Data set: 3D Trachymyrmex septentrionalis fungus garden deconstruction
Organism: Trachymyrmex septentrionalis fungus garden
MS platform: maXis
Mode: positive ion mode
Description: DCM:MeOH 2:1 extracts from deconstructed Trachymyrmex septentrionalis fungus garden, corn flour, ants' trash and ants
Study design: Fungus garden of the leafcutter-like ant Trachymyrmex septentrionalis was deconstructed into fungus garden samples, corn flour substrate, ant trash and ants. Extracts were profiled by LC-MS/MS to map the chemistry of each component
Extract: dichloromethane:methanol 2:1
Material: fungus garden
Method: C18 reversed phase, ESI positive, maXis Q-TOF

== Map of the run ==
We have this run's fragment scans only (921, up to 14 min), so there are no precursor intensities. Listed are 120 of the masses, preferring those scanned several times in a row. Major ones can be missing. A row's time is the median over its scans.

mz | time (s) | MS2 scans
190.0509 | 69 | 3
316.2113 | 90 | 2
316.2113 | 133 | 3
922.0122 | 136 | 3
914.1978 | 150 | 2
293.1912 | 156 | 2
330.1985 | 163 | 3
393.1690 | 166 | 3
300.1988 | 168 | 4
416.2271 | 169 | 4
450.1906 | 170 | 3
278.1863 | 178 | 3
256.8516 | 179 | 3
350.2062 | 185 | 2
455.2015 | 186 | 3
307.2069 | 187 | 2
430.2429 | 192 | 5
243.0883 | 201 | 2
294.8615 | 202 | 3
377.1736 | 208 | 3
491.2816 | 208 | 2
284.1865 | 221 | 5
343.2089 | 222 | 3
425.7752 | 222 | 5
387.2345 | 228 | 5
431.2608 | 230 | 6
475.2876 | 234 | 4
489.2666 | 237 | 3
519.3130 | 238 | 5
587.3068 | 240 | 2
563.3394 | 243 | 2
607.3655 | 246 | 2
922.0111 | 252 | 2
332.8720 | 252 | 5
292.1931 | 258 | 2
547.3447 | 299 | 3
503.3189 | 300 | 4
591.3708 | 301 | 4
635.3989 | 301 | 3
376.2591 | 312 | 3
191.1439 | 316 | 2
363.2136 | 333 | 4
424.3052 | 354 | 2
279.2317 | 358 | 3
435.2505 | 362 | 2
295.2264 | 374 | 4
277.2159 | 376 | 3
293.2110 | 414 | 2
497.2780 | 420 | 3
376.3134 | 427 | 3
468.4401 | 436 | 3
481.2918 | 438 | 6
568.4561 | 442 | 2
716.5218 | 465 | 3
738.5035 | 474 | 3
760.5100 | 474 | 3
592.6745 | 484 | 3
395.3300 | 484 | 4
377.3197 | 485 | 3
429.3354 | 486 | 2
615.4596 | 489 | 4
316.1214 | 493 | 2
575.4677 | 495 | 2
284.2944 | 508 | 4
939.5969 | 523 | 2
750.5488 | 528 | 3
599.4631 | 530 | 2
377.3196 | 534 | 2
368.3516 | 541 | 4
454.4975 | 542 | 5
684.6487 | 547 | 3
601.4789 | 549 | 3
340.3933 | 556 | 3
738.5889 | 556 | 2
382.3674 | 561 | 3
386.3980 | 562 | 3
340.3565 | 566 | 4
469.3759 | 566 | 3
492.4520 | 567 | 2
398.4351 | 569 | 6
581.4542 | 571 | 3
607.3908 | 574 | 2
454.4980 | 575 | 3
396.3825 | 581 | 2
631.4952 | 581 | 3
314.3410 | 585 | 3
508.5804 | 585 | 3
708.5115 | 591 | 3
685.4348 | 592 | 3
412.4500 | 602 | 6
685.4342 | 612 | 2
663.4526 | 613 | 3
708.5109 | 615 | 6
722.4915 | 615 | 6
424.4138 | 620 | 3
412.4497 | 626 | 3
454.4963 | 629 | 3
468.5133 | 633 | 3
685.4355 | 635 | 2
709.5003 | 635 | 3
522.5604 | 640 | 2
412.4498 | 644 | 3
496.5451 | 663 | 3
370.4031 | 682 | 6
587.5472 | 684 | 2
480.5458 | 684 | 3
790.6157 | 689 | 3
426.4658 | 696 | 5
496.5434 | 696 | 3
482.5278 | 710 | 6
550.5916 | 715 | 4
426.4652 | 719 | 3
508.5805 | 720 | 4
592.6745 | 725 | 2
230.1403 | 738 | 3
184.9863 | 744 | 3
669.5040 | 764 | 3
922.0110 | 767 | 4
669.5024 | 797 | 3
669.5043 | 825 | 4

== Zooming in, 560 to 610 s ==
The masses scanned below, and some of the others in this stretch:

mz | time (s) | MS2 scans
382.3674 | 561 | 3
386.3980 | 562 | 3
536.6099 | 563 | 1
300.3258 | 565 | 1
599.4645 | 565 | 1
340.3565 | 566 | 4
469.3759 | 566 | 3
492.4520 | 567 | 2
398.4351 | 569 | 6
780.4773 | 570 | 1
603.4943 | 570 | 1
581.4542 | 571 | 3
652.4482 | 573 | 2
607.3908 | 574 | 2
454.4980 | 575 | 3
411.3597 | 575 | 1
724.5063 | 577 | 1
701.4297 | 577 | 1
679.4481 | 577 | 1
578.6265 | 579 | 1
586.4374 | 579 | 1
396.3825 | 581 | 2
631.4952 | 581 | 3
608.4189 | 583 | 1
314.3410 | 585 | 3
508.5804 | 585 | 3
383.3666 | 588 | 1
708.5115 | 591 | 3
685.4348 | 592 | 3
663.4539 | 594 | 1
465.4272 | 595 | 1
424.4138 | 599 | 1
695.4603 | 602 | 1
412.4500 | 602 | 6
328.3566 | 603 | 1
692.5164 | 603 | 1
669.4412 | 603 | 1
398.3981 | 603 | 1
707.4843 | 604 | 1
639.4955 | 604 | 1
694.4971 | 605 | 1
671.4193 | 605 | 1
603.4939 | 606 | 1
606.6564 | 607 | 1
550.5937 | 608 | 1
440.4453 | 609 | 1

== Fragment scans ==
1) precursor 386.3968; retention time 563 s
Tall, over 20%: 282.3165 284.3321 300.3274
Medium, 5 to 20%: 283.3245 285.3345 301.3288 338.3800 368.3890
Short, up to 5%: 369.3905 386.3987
Ion C24H52NO2+, likely [M+H]+ of C24H51NO2; structure open.
Fragment ions: m/z 386.3987 C24H52NO2+ precursor | m/z 368.3890 C24H50NO+ (H2O lost) | m/z 338.3800 C23H48N+ (CH4O2 lost) | m/z 300.3274 C19H42NO+ (C5H10O lost) | m/z 284.3321 C19H42N+ | m/z 282.3165 C19H40N+

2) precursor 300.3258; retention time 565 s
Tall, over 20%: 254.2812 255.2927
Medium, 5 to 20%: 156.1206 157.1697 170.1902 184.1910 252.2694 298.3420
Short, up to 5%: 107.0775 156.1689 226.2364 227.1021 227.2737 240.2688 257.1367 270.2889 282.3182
Ion formula C19H42NO+; adduct and structure open. This scan alone may not settle the call. Much of the strong signal is not assigned to this ion.

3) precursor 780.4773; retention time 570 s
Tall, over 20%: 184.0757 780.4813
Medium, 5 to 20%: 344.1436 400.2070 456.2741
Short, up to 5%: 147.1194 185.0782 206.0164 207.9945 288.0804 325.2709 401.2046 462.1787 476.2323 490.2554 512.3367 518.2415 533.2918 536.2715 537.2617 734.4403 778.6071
Best ion formula, uncertain: C42H71NO10P+.
Fragment ions: m/z 780.4813 C42H71NO10P+ precursor | m/z 734.4403 C40H65NO9P+ (C2H6O lost) | m/z 537.2617 C28H42O8P+ | m/z 490.2554 C23H41NO8P+ | m/z 184.0757 C12H10NO+

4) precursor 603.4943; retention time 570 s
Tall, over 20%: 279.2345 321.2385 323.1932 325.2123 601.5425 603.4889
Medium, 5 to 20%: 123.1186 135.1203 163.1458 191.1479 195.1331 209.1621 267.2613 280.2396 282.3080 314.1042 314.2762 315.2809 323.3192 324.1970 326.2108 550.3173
Unknown.

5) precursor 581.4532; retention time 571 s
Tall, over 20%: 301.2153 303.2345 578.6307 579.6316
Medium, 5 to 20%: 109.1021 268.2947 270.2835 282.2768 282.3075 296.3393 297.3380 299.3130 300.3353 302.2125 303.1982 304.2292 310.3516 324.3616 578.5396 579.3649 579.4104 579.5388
Ion formula C36H62NaO4+; adduct and structure open. This scan alone may not settle the call. Much of the strong signal is not assigned to this ion.

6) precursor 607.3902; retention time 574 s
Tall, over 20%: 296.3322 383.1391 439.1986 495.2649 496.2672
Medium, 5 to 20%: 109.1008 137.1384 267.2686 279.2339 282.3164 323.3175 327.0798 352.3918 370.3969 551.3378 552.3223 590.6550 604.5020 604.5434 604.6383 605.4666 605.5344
Best ion formula, uncertain: C38H56O4P+. This scan alone may not settle the call.

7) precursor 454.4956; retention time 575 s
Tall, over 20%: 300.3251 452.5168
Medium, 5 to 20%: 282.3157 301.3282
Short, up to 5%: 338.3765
Best ion formula, uncertain: C30H64NO+.
Fragment ions: m/z 300.3251 C19H42NO+ | m/z 282.3157 C19H40N+

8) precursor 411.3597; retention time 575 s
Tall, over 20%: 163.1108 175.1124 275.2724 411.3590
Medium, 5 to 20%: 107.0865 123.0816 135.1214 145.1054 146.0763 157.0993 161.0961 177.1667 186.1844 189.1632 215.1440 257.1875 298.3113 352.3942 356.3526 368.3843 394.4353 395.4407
Low-mass fragments fit 123.0816 C8H11O+, 107.0865 C8H11+.

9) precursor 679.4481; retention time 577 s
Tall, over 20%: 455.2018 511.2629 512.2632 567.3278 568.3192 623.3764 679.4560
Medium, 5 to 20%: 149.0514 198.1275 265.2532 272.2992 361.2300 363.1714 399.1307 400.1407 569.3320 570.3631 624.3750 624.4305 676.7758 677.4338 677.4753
Ion C42H64O5P+, likely [M+H]+ of C42H63O5P; structure open. Class: Organic phosphoric acids and derivatives.
Fragment ions: m/z 679.4560 C42H64O5P+ precursor | m/z 567.3278 C34H48O5P+ | m/z 511.2629 C30H40O5P+ | m/z 455.2018 C26H32O5P+ | m/z 363.1714 C20H28O4P+ | m/z 265.2532 C18H33O+

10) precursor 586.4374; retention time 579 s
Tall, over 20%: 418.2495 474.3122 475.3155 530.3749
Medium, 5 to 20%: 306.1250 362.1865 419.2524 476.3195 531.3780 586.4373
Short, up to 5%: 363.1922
Ion C36H61NO3P+, likely [M+H]+ of C36H60NO3P; structure open. Class: Benzene and substituted derivatives.
Fragment ions: m/z 586.4373 C36H61NO3P+ precursor | m/z 530.3749 C32H53NO3P+ (C4H8 lost) | m/z 474.3122 C28H45NO3P+ | m/z 418.2495 C24H37NO3P+ | m/z 306.1250 C16H21NO3P+
Candidates for C36H60NO3P [M+H]+, with the chance of each: CCCCN(CCCC)P(=O)(Oc1ccc(C(C)(C)C)cc1C(C)(C)C)Oc1ccc(C(C)(C)C)cc1C(C)(C)C (in silico) 0.11 | CC(C)(C)c1cc(C(C)(C)C)c(OP(N)(=O)Oc2c(C(C)(C)C)cc(C(C)(C)C)cc2C(C)(C)C)c(C(C)(C)C)c1 (in silico) 0.03 | not listed 0.86

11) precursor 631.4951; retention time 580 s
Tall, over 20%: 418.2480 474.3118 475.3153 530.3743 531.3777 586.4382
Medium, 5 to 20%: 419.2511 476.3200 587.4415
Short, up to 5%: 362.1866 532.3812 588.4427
Best ion formula, uncertain: C37H68NaO6+. This scan alone may not settle the call. Much of the strong signal is not assigned to this ion.

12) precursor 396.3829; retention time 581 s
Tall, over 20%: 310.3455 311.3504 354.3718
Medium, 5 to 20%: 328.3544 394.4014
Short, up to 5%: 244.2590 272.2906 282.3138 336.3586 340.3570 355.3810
Best ion formula, uncertain: C25H50NO2+. This scan alone may not settle the call.

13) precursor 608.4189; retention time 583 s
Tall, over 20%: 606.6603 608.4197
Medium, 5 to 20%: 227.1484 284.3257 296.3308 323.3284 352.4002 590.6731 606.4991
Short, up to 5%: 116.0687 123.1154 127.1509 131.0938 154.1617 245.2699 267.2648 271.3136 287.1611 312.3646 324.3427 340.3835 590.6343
Appears at about the same time as scan 10, and together they fit one molecule, C36H60NO3P, as [M+H]+ there and [M+Na]+ here. That would make the ion C36H60NNaO3P+.

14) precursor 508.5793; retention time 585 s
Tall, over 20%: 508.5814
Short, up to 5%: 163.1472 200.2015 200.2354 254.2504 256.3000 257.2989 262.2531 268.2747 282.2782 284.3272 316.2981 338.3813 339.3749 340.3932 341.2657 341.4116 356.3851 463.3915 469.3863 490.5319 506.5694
Best ion formula, uncertain: C35H74N+.

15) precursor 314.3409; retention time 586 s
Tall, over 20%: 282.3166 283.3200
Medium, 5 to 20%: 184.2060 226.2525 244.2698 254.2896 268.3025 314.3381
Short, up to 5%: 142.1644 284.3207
Best ion formula, uncertain: C20H44NO+. This scan alone may not settle the call.
Fragment ions: m/z 282.3166 C19H40N+ (CH4O lost) | m/z 268.3025 C18H38N+ (C2H6O lost) | m/z 226.2525 C15H32N+ (C5H12O lost) | m/z 184.2060 C12H26N+

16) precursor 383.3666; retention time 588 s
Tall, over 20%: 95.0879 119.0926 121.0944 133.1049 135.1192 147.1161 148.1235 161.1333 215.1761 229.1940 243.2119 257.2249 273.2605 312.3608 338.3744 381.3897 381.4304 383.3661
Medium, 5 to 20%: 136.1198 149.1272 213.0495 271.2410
Ion formula C28H47+; adduct and structure open.

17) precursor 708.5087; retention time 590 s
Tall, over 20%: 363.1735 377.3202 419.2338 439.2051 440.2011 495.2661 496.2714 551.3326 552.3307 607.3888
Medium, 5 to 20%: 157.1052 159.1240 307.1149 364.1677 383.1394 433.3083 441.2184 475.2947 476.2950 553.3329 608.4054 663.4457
Low-mass fragments fit 159.1240 C6H15N4O+.

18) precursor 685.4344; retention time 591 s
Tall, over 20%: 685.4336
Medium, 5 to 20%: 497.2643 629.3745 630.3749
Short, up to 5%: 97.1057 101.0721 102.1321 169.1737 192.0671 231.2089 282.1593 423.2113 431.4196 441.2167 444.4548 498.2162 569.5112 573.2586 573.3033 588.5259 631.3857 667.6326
Ion formula C42H63NaO4P+; adduct and structure open. Another ion of the same compound would help confirm this.

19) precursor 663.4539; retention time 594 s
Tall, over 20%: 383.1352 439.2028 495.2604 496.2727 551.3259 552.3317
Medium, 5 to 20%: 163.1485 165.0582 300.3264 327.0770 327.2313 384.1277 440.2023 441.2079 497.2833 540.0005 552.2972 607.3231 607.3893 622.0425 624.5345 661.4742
[M+H]+ of C42H63O4P, probably Tris(2,4-di-tert-butylphenyl)phosphate, CC(C)(C)c1ccc(OP(=O)(Oc2ccc(C(C)(C)C)cc2C(C)(C)C)Oc2ccc(C(C)(C)C)cc2C(C)(C)C)c(C(C)(C)C)c1.

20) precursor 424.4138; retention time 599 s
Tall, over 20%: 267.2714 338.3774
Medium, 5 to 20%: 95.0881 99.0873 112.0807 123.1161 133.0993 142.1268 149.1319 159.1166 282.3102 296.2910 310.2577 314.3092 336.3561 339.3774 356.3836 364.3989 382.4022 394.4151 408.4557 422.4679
Best ion formula, uncertain: C27H54NO2+. This scan alone may not settle the call.
Fragment ions: m/z 338.3774 C23H48N+ (C4H6O2 lost) | m/z 159.1166 C12H15+

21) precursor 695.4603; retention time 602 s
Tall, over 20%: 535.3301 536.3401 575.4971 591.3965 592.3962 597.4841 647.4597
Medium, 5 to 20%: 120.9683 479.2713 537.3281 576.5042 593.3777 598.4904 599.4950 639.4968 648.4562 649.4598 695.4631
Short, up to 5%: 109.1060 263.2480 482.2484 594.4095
Best ion formula, uncertain: C37H69NaO8P+. This scan alone may not settle the call.

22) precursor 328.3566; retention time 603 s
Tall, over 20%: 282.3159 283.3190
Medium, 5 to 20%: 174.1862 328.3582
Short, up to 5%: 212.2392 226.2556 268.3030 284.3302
Ion C21H46NO+, likely [M+H]+ of C21H45NO; structure open. This scan alone may not settle the call.
Fragment ions: m/z 328.3582 C21H46NO+ precursor | m/z 282.3159 C19H40N+ (C2H6O lost) | m/z 212.2392 C14H30N+ | m/z 174.1862 C10H24NO+

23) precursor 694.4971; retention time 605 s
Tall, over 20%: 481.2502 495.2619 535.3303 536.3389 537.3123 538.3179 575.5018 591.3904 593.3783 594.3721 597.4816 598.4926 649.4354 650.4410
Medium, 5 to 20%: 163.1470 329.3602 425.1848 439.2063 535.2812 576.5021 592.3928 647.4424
Unknown.

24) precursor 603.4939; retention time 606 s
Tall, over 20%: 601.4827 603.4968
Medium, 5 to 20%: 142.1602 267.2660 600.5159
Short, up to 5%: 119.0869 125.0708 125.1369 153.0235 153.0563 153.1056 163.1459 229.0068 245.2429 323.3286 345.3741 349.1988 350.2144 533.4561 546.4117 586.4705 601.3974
Best ion formula, uncertain: C38H67O5+. This scan alone may not settle the call.

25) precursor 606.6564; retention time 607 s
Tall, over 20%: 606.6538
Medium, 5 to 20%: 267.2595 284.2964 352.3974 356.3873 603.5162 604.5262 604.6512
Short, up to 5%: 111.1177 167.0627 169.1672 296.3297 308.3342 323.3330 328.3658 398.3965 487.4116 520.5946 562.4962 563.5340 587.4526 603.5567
Likely siloxane background ion. This scan alone may not settle the call.

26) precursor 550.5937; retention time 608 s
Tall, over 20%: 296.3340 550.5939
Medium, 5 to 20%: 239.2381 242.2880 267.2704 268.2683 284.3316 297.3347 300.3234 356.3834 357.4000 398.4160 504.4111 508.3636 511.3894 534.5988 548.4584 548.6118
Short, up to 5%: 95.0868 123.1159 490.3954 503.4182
Best ion formula, uncertain: C37H76NO+. This scan alone may not settle the call.

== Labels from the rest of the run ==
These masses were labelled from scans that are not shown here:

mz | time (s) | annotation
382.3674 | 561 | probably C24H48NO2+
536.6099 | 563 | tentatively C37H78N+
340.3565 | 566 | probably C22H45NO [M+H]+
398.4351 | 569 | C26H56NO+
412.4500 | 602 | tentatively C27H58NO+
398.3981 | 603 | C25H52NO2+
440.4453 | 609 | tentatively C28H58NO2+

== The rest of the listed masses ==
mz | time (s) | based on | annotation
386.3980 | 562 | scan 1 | probably C24H51NO2 [M+H]+
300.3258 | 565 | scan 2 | probably C19H42NO+ (the spectrum may be mixed)
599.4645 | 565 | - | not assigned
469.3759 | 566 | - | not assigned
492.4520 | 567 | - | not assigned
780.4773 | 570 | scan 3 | tentatively C42H71NO10P+
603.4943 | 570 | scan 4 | not assigned
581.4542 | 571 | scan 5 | probably C36H62NaO4+ (the spectrum may be mixed)
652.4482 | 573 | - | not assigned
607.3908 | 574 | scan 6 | tentatively C38H56O4P+
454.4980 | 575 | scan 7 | tentatively C30H64NO+
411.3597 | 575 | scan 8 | not assigned
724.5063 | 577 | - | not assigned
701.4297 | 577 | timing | probably [M+Na]+ of the molecule that gives 679.4481 (C42H63O5P)
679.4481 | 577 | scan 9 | probably C42H63O5P [M+H]+
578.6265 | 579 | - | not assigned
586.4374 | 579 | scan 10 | probably C36H60NO3P [M+H]+
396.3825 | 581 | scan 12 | tentatively C25H50NO2+
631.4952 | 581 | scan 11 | tentatively C37H68NaO6+ (the spectrum may be mixed)
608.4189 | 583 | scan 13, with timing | probably [M+Na]+ of the molecule that gives 586.4374 (C36H60NO3P)
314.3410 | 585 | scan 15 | tentatively C20H44NO+
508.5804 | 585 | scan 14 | tentatively C35H74N+
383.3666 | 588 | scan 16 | probably C28H47+
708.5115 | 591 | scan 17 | not assigned
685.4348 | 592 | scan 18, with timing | probably [M+Na]+ of the molecule that gives 663.4539 (likely Tris(2,4-di-tert-butylphenyl)phosphate), usually a lab contaminant
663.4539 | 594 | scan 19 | likely Tris(2,4-di-tert-butylphenyl)phosphate, C42H63O4P [M+H]+, usually a lab contaminant
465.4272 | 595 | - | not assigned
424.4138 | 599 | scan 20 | tentatively C27H54NO2+
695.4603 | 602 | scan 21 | tentatively C37H69NaO8P+
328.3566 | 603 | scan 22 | probably C21H45NO [M+H]+
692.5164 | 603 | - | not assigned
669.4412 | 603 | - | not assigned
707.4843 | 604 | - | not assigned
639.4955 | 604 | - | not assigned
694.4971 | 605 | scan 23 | not assigned
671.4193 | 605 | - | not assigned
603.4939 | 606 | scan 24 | tentatively C38H67O5+
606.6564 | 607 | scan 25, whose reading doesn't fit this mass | not assigned
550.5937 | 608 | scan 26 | tentatively C37H76NO+

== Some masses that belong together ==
- At 577 s, 2 masses probably come from one molecule, C42H63O5P: 679.4481 [M+H]+ and 701.4297 [M+Na]+.
- At 579 s, 2 masses probably come from one molecule, C36H60NO3P: 586.4374 [M+H]+ and 608.4189 [M+Na]+.
- At 594 s, 2 masses probably come from one molecule, likely Tris(2,4-di-tert-butylphenyl)phosphate (C42H63O4P), usually a lab contaminant: 663.4539 [M+H]+ and 685.4348 [M+Na]+.